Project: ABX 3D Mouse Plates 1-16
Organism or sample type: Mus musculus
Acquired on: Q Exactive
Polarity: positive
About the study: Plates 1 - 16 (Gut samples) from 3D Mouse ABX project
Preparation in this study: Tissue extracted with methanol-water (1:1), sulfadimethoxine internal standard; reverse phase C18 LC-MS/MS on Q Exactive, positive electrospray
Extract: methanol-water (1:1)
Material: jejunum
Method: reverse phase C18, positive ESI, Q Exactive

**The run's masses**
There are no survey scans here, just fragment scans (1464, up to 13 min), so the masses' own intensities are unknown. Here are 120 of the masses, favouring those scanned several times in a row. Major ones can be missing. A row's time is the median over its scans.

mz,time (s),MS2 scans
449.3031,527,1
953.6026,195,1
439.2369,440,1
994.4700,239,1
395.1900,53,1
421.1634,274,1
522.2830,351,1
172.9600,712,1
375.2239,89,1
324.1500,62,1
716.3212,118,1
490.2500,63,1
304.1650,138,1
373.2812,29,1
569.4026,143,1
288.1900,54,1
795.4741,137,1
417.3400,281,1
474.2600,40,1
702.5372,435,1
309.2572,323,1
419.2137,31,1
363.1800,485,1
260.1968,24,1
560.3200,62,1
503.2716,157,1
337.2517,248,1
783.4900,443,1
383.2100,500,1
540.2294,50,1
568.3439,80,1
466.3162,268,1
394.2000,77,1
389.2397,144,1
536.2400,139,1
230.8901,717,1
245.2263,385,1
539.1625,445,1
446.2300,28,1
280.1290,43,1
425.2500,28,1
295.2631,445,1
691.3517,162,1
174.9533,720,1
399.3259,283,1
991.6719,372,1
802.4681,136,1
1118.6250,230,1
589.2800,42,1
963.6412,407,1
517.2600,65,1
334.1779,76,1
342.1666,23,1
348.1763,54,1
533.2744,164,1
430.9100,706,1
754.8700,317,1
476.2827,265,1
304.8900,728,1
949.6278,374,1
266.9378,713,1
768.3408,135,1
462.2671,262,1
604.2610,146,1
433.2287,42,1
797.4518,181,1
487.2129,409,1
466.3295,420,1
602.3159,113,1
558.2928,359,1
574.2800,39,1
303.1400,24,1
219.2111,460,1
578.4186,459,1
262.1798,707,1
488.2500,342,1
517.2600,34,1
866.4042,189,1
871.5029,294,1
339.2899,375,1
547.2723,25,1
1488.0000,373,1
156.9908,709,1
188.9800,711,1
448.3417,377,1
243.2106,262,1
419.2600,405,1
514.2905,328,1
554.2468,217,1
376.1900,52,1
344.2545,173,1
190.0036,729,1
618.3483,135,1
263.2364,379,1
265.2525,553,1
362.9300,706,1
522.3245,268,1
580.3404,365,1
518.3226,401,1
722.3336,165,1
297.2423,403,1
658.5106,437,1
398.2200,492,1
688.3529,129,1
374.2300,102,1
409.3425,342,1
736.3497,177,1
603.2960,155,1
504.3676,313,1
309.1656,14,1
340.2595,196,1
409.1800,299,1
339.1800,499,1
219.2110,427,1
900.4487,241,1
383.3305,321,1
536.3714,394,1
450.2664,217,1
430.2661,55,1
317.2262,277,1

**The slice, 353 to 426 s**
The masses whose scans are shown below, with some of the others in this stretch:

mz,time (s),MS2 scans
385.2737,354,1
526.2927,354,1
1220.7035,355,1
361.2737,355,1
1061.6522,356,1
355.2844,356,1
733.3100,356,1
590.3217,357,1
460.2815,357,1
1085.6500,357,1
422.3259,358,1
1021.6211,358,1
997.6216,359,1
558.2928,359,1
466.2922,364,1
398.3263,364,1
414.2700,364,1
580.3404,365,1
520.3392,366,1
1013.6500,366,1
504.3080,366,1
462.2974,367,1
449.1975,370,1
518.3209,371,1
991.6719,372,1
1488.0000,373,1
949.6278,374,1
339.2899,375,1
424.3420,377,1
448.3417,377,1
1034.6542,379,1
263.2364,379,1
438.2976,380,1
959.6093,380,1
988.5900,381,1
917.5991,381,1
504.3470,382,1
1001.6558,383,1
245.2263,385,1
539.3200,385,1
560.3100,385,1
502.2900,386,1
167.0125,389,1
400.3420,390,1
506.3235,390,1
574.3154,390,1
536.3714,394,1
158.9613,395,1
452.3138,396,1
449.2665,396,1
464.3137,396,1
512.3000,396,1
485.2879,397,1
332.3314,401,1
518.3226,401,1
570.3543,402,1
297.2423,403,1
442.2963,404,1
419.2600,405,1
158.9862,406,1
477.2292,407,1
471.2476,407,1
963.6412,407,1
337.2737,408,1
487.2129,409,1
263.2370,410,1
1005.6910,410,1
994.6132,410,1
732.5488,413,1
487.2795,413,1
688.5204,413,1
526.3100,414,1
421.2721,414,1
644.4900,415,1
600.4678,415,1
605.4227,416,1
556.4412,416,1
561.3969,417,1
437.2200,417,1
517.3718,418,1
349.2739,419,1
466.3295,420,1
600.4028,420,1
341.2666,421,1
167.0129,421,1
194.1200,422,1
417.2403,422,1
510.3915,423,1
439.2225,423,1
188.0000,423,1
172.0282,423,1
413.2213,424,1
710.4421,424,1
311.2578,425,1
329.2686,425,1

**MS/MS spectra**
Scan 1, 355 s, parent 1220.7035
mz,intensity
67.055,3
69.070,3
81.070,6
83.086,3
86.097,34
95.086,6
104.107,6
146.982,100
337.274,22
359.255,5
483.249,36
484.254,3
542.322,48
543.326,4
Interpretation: Fragments with one fitting formula: 104.107 C5H14NO+, 95.086 C7H11+, 86.097 C5H12N+, 81.070 C6H9+. Formula: undetermined. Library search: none.

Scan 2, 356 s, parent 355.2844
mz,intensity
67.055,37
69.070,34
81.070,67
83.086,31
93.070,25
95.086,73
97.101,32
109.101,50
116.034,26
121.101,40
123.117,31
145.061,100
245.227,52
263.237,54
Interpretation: Composition C21H39O4+; not identified further. Confidence 1.00.
Fragment ions:
- m/z 67.055 C5H7+
- m/z 69.070 C5H9+
- m/z 81.070 C6H9+
- m/z 83.086 C6H11+
- m/z 93.070 C7H9+
- m/z 95.086 C7H11+
- m/z 97.101 C7H13+
- m/z 109.101 C8H13+
- m/z 121.101 C9H13+
- m/z 123.117 C9H15+
- m/z 245.227 C18H29+
- m/z 263.237 C18H31O+

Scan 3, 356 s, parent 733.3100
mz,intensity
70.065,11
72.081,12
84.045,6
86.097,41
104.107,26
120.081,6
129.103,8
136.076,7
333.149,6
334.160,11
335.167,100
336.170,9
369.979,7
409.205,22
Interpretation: Neutral losses: C12H20O10 to 409.205. Fragments with one fitting formula: 136.076 C8H10NO+, 120.081 C8H10N+, 104.107 C5H14NO+, 86.097 C5H12N+, 84.045 C4H6NO+, 72.081 C4H10N+, 70.065 C4H8N+. Commonly read as 104.107 (choline), 86.097 (leucine or isoleucine immonium), though other structures fit. Formula: undetermined. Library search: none.

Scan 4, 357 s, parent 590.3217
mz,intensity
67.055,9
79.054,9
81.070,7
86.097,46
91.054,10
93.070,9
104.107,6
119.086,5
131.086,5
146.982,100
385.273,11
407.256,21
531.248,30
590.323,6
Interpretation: A weak lead: LPC 22:6, C30H50NO7P, [M+Na]+. Confidence 0.60.
Fragment ions:
- m/z 67.055 C5H7+
- m/z 79.054 C6H7+
- m/z 81.070 C6H9+
- m/z 86.097 C5H12N+
- m/z 91.054 C7H7+
- m/z 93.070 C7H9+
- m/z 104.107 C5H14NO+
- m/z 119.086 C9H11+
- m/z 131.086 C10H11+
- m/z 146.982 C2H5NaO4P+
- m/z 531.248 C27H41NaO7P+
- m/z 590.323 C30H50NNaO7P+ precursor

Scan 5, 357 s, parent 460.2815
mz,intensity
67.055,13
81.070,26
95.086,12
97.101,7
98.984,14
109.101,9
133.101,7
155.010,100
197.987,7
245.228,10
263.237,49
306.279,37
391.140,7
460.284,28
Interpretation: Tentative composition C23H43NO6P+. Another ion of the same compound would help confirm this. Confidence 0.86.
Fragment ions:
- m/z 67.055 C5H7+
- m/z 81.070 C6H9+
- m/z 95.086 C7H11+
- m/z 97.101 C7H13+
- m/z 98.984 H4O4P+
- m/z 109.101 C8H13+
- m/z 133.101 C10H13+
- m/z 155.010 C3H8O5P+
- m/z 245.228 C18H29+
- m/z 263.237 C18H31O+
- m/z 306.279 C20H36NO+
- m/z 460.284 C23H43NO6P+ precursor

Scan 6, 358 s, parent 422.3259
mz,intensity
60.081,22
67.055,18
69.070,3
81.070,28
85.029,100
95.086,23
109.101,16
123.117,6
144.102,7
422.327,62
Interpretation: Fragments are those of a acylcarnitine. Mass fits CAR 18:3, C25H43NO4, as [M+H]+. Double-bond position and branching are not determined.
Fragment ions:
- m/z 60.081 C3H10N+
- m/z 67.055 C5H7+
- m/z 81.070 C6H9+
- m/z 85.029 C4H5O2+
- m/z 95.086 C7H11+
- m/z 109.101 C8H13+
- m/z 123.117 C9H15+
- m/z 144.102 C7H14NO2+
- m/z 422.327 C25H44NO4+ precursor

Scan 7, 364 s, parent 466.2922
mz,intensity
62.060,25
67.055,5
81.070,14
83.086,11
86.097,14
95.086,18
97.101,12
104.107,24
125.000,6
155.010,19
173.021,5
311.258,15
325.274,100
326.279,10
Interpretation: [M+H]+ of LPE 17:1, C22H44NO7P (rule-based lipid annotation).
Fragment ions:
- m/z 62.060 C2H8NO+
- m/z 67.055 C5H7+
- m/z 81.070 C6H9+
- m/z 83.086 C6H11+
- m/z 95.086 C7H11+
- m/z 97.101 C7H13+
- m/z 155.010 C3H8O5P+
- m/z 173.021 C3H10O6P+
- m/z 311.258 C19H35O3+
- m/z 325.274 C20H37O3+

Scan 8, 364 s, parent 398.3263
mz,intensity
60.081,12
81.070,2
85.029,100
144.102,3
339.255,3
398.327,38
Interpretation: Composition C23H44NO4+; not identified further. Confidence 1.00. Likely class: Fatty Acyls.
Fragment ions:
- m/z 60.081 C3H10N+
- m/z 85.029 C4H5O2+
- m/z 398.327 C23H44NO4+ precursor

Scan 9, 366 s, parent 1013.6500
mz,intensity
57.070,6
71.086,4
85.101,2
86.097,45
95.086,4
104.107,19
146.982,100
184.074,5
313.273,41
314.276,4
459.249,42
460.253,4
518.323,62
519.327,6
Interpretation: Composition C48H100N2NaO14P2+; not identified further. Confidence 0.99. Likely class: Glycerophospholipids.
Fragment ions:
- m/z 57.070 C4H9+
- m/z 71.086 C5H11+
- m/z 86.097 C5H12N+
- m/z 95.086 C7H11+
- m/z 104.107 C5H14NO+
- m/z 146.982 C2H5NaO4P+

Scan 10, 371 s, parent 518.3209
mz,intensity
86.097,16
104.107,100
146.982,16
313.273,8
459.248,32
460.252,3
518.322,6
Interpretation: C24H50NO7P, seen as [M+Na]+: LPC 16:0. The spectrum gives chain length, not branching or attachment site. Belongs to lysophosphatidylcholine.
Fragment ions:
- m/z 86.097 C5H12N+
- m/z 104.107 C5H14NO+
- m/z 146.982 C2H5NaO4P+
- m/z 313.273 C19H37O3+
- m/z 459.248 C21H41NaO7P+
- m/z 518.322 C24H50NNaO7P+ precursor

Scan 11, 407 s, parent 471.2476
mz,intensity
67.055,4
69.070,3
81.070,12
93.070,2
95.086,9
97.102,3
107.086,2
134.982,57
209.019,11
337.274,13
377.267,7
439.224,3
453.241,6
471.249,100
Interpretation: [M+Na]+ of C22H41O7P; a weak lead is CCCCCC=CCC=CCCCCCCCC(=O)OCC(O)COP(=O)(O)OC or something close to it. Confidence 0.55. Likely class: Glycerophospholipids.
Fragment ions:
- m/z 67.055 C5H7+
- m/z 69.070 C5H9+
- m/z 81.070 C6H9+
- m/z 93.070 C7H9+
- m/z 95.086 C7H11+
- m/z 97.102 C7H13+
- m/z 134.982 CH5NaO4P+
- m/z 209.019 C4H11NaO6P+
- m/z 337.274 C21H37O3+
- m/z 377.267 C21H38NaO4+
- m/z 471.249 C22H41NaO7P+ precursor

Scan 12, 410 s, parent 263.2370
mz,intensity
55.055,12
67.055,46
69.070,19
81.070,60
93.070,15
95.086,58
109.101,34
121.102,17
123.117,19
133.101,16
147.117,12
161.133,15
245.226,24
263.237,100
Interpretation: Composition C18H31O+; not identified further. Confidence 1.00. Likely class: Fatty Acyls.
Fragment ions:
- m/z 55.055 C4H7+
- m/z 67.055 C5H7+
- m/z 69.070 C5H9+
- m/z 81.070 C6H9+
- m/z 93.070 C7H9+
- m/z 95.086 C7H11+
- m/z 109.101 C8H13+
- m/z 121.102 C9H13+
- m/z 123.117 C9H15+
- m/z 133.101 C10H13+
- m/z 147.117 C11H15+
- m/z 161.133 C12H17+
- m/z 245.226 C18H29+
- m/z 263.237 C18H31O+ precursor

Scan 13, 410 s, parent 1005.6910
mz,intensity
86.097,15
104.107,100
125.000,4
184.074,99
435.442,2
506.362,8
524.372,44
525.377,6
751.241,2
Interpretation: Fragments with one fitting formula: 104.107 C5H14NO+, 86.097 C5H12N+. Commonly read as 104.107 (choline), though other structures fit. Formula: undetermined. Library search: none.

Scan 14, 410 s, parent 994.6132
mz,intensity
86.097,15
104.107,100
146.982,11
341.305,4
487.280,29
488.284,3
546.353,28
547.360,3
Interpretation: Fragments with one fitting formula: 104.107 C5H14NO+, 86.097 C5H12N+. Commonly read as 104.107 (choline), 86.097 (leucine or isoleucine immonium), though other structures fit. Formula: undetermined. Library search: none.

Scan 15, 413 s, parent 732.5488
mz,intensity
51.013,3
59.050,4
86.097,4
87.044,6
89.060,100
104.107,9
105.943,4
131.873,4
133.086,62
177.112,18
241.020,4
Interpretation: [M+NH4]+ of C36H74O13; a weak lead is CCCCCCCCCCCCOCCOCCOCCOCCOCCOCCOCCOCCOCCOCCOCCOCCO or something close to it. Confidence 0.58. Likely class: Organooxygen compounds.
Fragment ions:
- m/z 59.050 C3H7O+
- m/z 87.044 C4H7O2+
- m/z 89.060 C4H9O2+
- m/z 133.086 C6H13O3+
- m/z 177.112 C8H17O4+

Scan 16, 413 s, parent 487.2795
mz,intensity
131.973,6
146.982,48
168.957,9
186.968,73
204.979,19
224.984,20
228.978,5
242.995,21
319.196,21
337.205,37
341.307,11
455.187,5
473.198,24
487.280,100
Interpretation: Tentative composition C23H45NaO7P+. A better scan would help confirm this.

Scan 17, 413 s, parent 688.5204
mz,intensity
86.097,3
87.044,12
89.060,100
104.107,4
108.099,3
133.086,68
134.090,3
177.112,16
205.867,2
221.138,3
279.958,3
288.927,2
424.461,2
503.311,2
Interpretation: Likely formula C34H70O12 ([M+NH4]+, ion C34H74NO12+). Confidence 0.87. Likely class: Organooxygen compounds.
Structure candidates for C34H70O12 [M+NH4]+, most likely first:
- CCCCCCCCCCCCOCCOCCOCCOCCOCCOCCOCCOCCOCCOCCOCCO, p=36%
- CCCCCCCCCCC(C)OCCOCCOCCOCCOCCOCCOCCOCCOCCOCCOCCO (in silico), p=4%
- something else, p=60%
Fragment ions:
- m/z 87.044 C4H7O2+
- m/z 89.060 C4H9O2+
- m/z 133.086 C6H13O3+
- m/z 177.112 C8H17O4+

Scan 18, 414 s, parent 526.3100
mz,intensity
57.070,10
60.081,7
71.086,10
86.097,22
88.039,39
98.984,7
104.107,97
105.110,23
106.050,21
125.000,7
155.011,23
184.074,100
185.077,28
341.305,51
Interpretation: Fragments with one fitting formula: 106.050 C3H8NO3+, 104.107 C5H14NO+, 88.039 C3H6NO2+, 86.097 C5H12N+, 71.086 C5H11+, 60.081 C3H10N+, 57.070 C4H9+. Commonly read as 104.107 (choline), though other structures fit. Formula: undetermined. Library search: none.

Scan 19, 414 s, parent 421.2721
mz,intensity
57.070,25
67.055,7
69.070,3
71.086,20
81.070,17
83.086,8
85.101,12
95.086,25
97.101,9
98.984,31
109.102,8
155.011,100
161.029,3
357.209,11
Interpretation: Tentative composition C21H42O6P+. Confidence 0.74. Likely class: Glycerophospholipids.
Structure candidates for C21H41O6P [M+H]+, most likely first:
- CPA(18:0/0:0), CCCCCCCCCCCCCCCCCC(=O)OCC1COP(=O)(O)O1, p=41%
- something else, p=59%
Fragment ions:
- m/z 57.070 C4H9+
- m/z 67.055 C5H7+
- m/z 71.086 C5H11+
- m/z 81.070 C6H9+
- m/z 83.086 C6H11+
- m/z 85.101 C6H13+
- m/z 95.086 C7H11+
- m/z 97.101 C7H13+
- m/z 98.984 H4O4P+
- m/z 109.102 C8H13+
- m/z 155.011 C3H8O5P+

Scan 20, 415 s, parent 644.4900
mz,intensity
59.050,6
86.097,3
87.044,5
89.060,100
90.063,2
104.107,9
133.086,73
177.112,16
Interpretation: Fragments with one fitting formula: 133.086 C6H13O3+, 104.107 C5H14NO+, 89.060 C4H9O2+, 59.050 C3H7O+. Commonly read as 133.086 (polyethylene glycol unit), 89.060 (polyethylene glycol unit), though other structures fit. Formula: undetermined. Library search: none.

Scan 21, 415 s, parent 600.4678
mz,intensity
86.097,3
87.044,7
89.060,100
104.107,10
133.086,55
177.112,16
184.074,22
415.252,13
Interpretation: [M+NH4]+ of C30H62O10; probably Polidocanol, CCCCCCCCCCCCOCCOCCOCCOCCOCCOCCOCCOCCOCCO or a near isomer. Confidence 0.86. Likely class: Organooxygen compounds.
Fragment ions:
- m/z 87.044 C4H7O2+
- m/z 89.060 C4H9O2+
- m/z 133.086 C6H13O3+
- m/z 177.112 C8H17O4+

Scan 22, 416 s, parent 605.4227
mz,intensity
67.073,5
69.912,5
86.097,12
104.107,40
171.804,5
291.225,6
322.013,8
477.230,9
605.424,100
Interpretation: Appears at about the same time as scan 21, and together they fit one molecule, C30H62O10, as [M+NH4]+ there and [M+Na]+ here. From this scan alone: Tentative composition C35H58N4NaOS+. A better scan would help confirm this. Confidence 0.72.
Fragment ions:
- m/z 86.097 C5H12N+
- m/z 104.107 C5H14NO+
- m/z 605.424 C35H58N4NaOS+ precursor

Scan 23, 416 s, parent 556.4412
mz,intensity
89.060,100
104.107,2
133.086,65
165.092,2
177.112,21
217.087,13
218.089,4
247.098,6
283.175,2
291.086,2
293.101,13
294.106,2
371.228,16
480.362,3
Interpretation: [M+NH4]+ of C28H58O9; probably Octaethylene glycol monododecyl ether, CCCCCCCCCCCCOCCOCCOCCOCCOCCOCCOCCOCCO or a near isomer. Confidence 0.73. Likely class: Organooxygen compounds.
Fragment ions:
- m/z 89.060 C4H9O2+
- m/z 133.086 C6H13O3+
- m/z 177.112 C8H17O4+
- m/z 371.228 C16H35O9+

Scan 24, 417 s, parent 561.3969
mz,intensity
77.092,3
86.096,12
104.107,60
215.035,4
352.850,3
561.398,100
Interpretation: Appears at about the same time as scan 23, and together they fit one molecule, C28H58O9, as [M+NH4]+ there and [M+Na]+ here. Going by this scan only: Fragments with one fitting formula: 104.107 C5H14NO+, 86.096 C5H12N+. Commonly read as 104.107 (choline), 86.096 (leucine or isoleucine immonium), though other structures fit. Formula: undetermined. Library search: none.

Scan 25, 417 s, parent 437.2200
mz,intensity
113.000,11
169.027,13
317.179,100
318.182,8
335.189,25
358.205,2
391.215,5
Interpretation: Candidate ion formulas, none certain: C23H34ClN2O4+ 0.16; C22H34N2O5P+ 0.13. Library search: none.

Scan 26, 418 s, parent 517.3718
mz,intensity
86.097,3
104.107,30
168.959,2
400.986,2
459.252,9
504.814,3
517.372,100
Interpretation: Fragments with one fitting formula: 104.107 C5H14NO+, 86.097 C5H12N+. Commonly read as 104.107 (choline), though other structures fit. Formula: undetermined. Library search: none.

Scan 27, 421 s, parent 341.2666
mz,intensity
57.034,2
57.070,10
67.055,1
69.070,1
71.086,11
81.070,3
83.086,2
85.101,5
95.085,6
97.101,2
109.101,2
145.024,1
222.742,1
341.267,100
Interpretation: Tentative composition C18H38NaO4+. Another ion of the same compound would help confirm this. Confidence 0.67.
Fragment ions:
- m/z 57.034 C3H5O+
- m/z 57.070 C4H9+
- m/z 67.055 C5H7+
- m/z 69.070 C5H9+
- m/z 71.086 C5H11+
- m/z 81.070 C6H9+
- m/z 83.086 C6H11+
- m/z 85.101 C6H13+
- m/z 95.085 C7H11+
- m/z 97.101 C7H13+
- m/z 109.101 C8H13+
- m/z 341.267 C18H38NaO4+ precursor

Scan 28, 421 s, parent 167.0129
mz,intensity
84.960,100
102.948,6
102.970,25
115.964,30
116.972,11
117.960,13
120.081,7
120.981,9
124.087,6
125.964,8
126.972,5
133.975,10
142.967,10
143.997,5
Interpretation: Likely inorganic or metal-containing ion. Confidence 0.80.

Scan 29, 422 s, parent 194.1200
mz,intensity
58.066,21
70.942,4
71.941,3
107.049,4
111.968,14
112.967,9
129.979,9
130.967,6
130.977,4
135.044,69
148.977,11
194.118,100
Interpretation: Fragments with one fitting formula: 58.066 C3H8N+. Formula: undetermined. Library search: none.

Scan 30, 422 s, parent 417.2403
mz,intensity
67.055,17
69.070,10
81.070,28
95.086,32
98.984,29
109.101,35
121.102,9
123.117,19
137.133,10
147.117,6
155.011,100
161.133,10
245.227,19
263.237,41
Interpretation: Tentative composition C21H38O6P+. Confidence 0.64.
Structure candidates for C21H37O6P [M+H]+, most likely first:
- CPA(18:2(9Z,12Z)/0:0), CCCCCC=CCC=CCCCCCCCC(=O)OCC1COP(=O)(O)O1, p=43%
- something else, p=57%
Fragment ions:
- m/z 67.055 C5H7+
- m/z 69.070 C5H9+
- m/z 81.070 C6H9+
- m/z 95.086 C7H11+
- m/z 98.984 H4O4P+
- m/z 109.101 C8H13+
- m/z 121.102 C9H13+
- m/z 123.117 C9H15+
- m/z 137.133 C10H17+
- m/z 147.117 C11H15+
- m/z 155.011 C3H8O5P+
- m/z 161.133 C12H17+
- m/z 245.227 C18H29+
- m/z 263.237 C18H31O+

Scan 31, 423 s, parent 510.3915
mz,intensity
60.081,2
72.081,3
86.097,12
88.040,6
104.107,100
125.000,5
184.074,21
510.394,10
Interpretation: Likely formula C26H56NO6P ([M+H]+, ion C26H57NO6P+). Confidence 0.89. Likely class: Glycerophospholipids.
Fragment ions:
- m/z 86.097 C5H12N+
- m/z 88.040 C3H6NO2+
- m/z 104.107 C5H14NO+
- m/z 125.000 C2H6O4P+
- m/z 184.074 C5H15NO4P+
- m/z 510.394 C26H57NO6P+ precursor

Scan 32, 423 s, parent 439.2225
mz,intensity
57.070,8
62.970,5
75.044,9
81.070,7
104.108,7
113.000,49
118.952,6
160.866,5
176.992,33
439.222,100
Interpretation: Tentative composition C21H37NaO6P+. A better scan would help confirm this. Confidence 0.73.
Structure candidates for C21H37O6P [M+Na]+, most likely first:
- CPA(18:2(9Z,12Z)/0:0), CCCCCC=CCC=CCCCCCCCC(=O)OCC1COP(=O)(O)O1, p=24%
- CCCCCC=CCC=CCCCCCCCC(=O)OP(=O)(O)OCC1CO1, p=3%
- something else, p=73%
Fragment ions:
- m/z 57.070 C4H9+
- m/z 75.044 C3H7O2+
- m/z 81.070 C6H9+
- m/z 176.992 C3H7NaO5P+
- m/z 439.222 C21H37NaO6P+ precursor

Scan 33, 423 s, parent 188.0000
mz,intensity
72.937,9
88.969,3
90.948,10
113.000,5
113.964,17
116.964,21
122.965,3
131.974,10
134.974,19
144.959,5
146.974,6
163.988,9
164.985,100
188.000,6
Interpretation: Likely inorganic or metal-containing ion. Confidence 0.80.

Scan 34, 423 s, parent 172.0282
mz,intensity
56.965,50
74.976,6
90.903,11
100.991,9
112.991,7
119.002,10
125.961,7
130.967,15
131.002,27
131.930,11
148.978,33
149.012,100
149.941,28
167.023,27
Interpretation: Reads as calcium adduct ion (CaC6H9N2Na+). Confidence 0.75.

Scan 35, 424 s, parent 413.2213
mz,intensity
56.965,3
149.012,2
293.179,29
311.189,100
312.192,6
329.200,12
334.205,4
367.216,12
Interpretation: Neutral losses: CH2O2 to 367.216. Candidate ion formulas, none certain: C19H33N4O4S+ 0.27. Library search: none.

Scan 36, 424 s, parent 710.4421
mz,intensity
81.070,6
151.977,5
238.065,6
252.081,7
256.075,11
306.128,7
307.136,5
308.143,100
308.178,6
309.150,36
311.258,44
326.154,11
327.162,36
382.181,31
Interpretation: Fragments with one fitting formula: 81.070 C6H9+. Candidate ion formulas, none certain: C45H60NO6+ 0.27. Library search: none.

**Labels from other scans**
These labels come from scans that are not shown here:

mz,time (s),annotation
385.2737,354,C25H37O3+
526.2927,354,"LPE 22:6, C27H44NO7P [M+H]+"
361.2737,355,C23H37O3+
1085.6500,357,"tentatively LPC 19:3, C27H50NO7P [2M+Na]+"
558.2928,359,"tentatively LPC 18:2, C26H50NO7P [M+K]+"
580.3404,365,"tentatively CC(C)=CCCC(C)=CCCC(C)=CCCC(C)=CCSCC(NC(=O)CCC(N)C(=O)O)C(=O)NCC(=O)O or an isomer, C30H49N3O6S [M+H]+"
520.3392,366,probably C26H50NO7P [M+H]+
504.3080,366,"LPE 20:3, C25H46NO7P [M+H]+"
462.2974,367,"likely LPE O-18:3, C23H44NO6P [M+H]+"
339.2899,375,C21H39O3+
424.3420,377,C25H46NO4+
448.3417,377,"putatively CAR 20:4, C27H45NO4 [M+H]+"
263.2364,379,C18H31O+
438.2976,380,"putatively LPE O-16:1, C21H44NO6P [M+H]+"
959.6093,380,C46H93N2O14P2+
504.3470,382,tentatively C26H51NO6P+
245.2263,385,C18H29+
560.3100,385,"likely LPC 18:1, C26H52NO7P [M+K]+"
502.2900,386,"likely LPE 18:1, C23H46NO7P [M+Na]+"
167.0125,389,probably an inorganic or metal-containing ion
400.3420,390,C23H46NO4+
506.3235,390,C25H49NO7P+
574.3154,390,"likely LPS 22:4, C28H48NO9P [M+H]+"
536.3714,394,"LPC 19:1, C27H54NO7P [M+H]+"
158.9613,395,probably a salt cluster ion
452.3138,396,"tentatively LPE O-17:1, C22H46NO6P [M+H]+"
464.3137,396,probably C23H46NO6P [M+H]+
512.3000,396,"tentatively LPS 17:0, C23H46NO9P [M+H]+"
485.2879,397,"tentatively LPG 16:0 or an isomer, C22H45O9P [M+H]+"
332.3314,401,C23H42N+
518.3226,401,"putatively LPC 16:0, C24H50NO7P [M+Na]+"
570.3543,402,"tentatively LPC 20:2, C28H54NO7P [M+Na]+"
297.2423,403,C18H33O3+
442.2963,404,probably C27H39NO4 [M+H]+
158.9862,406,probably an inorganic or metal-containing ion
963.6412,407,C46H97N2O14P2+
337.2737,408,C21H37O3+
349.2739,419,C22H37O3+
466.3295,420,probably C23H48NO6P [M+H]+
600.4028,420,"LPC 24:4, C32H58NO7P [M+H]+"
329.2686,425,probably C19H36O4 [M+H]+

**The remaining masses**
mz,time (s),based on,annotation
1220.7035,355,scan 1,unassigned
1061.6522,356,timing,probably [2M+Na]+ of the molecule that gives 558.2928 (tentatively LPC 18:2)
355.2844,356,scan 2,C21H39O4+
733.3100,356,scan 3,unassigned
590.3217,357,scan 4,"tentatively LPC 22:6, C30H50NO7P [M+Na]+"
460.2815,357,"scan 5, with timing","tentatively C23H43NO6P+, though it may just be [M+K]+ of the molecule that gives 422.3259 (CAR 18:3)"
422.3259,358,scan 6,"CAR 18:3, C25H43NO4 [M+H]+"
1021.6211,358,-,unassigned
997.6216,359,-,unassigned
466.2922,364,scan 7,"LPE 17:1, C22H44NO7P [M+H]+"
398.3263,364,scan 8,C23H44NO4+
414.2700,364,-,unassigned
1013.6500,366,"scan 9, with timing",probably [2M+Na]+ of the molecule that gives 518.3209 (putatively LPC 16:0)
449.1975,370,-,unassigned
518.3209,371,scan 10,"putatively LPC 16:0, C24H50NO7P [M+Na]+"
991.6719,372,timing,probably [2M+H]+ of the molecule that gives 518.3209 (putatively LPC 16:0)
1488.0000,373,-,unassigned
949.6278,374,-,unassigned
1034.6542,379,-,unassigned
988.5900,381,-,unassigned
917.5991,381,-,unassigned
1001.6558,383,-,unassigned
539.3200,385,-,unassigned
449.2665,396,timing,probably [M+H-2H2O]+ of the molecule that gives 485.2879 (tentatively LPG 16:0 or an isomer)
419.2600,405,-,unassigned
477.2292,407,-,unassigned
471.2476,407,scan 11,"tentatively CCCCCC=CCC=CCCCCCCCC(=O)OCC(O)COP(=O)(O)OC or an isomer, C22H41O7P [M+Na]+"
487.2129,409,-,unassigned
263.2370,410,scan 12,C18H31O+
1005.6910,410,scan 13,unassigned
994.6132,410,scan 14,unassigned
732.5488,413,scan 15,"tentatively CCCCCCCCCCCCOCCOCCOCCOCCOCCOCCOCCOCCOCCOCCOCCOCCO or an isomer, C36H74O13 [M+NH4]+, usually a lab contaminant"
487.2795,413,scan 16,tentatively C23H45NaO7P+
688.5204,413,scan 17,probably C34H70O12 [M+NH4]+
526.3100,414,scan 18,unassigned
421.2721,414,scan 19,tentatively C21H42O6P+
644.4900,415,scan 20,unassigned
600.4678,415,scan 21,"likely Polidocanol or an isomer, C30H62O10 [M+NH4]+, usually a lab contaminant"
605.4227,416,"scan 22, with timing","tentatively C35H58N4NaOS+, though it may just be [M+Na]+ of the molecule that gives 600.4678 (likely Polidocanol or an isomer), usually a lab contaminant"
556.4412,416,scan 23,"likely Octaethylene glycol monododecyl ether or an isomer, C28H58O9 [M+NH4]+, usually a lab contaminant"
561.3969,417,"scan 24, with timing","probably [M+Na]+ of the molecule that gives 556.4412 (likely Octaethylene glycol monododecyl ether or an isomer), usually a lab contaminant"
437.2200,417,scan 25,unassigned
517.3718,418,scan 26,unassigned
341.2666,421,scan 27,tentatively C18H38NaO4+
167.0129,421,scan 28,probably an inorganic or metal-containing ion
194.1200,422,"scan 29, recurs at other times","unassigned (perhaps background, or a peak's tail)"
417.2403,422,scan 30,tentatively C21H38O6P+
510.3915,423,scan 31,probably C26H56NO6P [M+H]+
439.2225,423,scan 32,tentatively C21H37NaO6P+
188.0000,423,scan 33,probably an inorganic or metal-containing ion
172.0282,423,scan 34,probably a calcium adduct ion
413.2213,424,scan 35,unassigned
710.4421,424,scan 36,unassigned
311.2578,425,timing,probably [M+H-H2O]+ of the molecule that gives 329.2686 (C19H36O4)

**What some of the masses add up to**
- At 359 s, 2 masses probably come from one molecule, tentatively LPC 18:2 (C26H50NO7P): 558.2928 [M+K]+ and 1061.6522 [2M+Na]+.
- At 371 s, 3 masses probably come from one molecule, putatively LPC 16:0 (C24H50NO7P): 518.3209 [M+Na]+, 991.6719 [2M+H]+ and 1013.6500 [2M+Na]+.
- At 397 s, 2 masses probably come from one molecule, tentatively LPG 16:0 or an isomer (C22H45O9P): 485.2879 [M+H]+ and 449.2665 [M+H-2H2O]+.
- At 416 s, 2 masses probably come from one molecule, likely Octaethylene glycol monododecyl ether or an isomer (C28H58O9), usually a lab contaminant: 556.4412 [M+NH4]+ and 561.3969 [M+Na]+.
- At 425 s, 2 masses probably come from one molecule, C19H36O4: 329.2686 [M+H]+ and 311.2578 [M+H-H2O]+.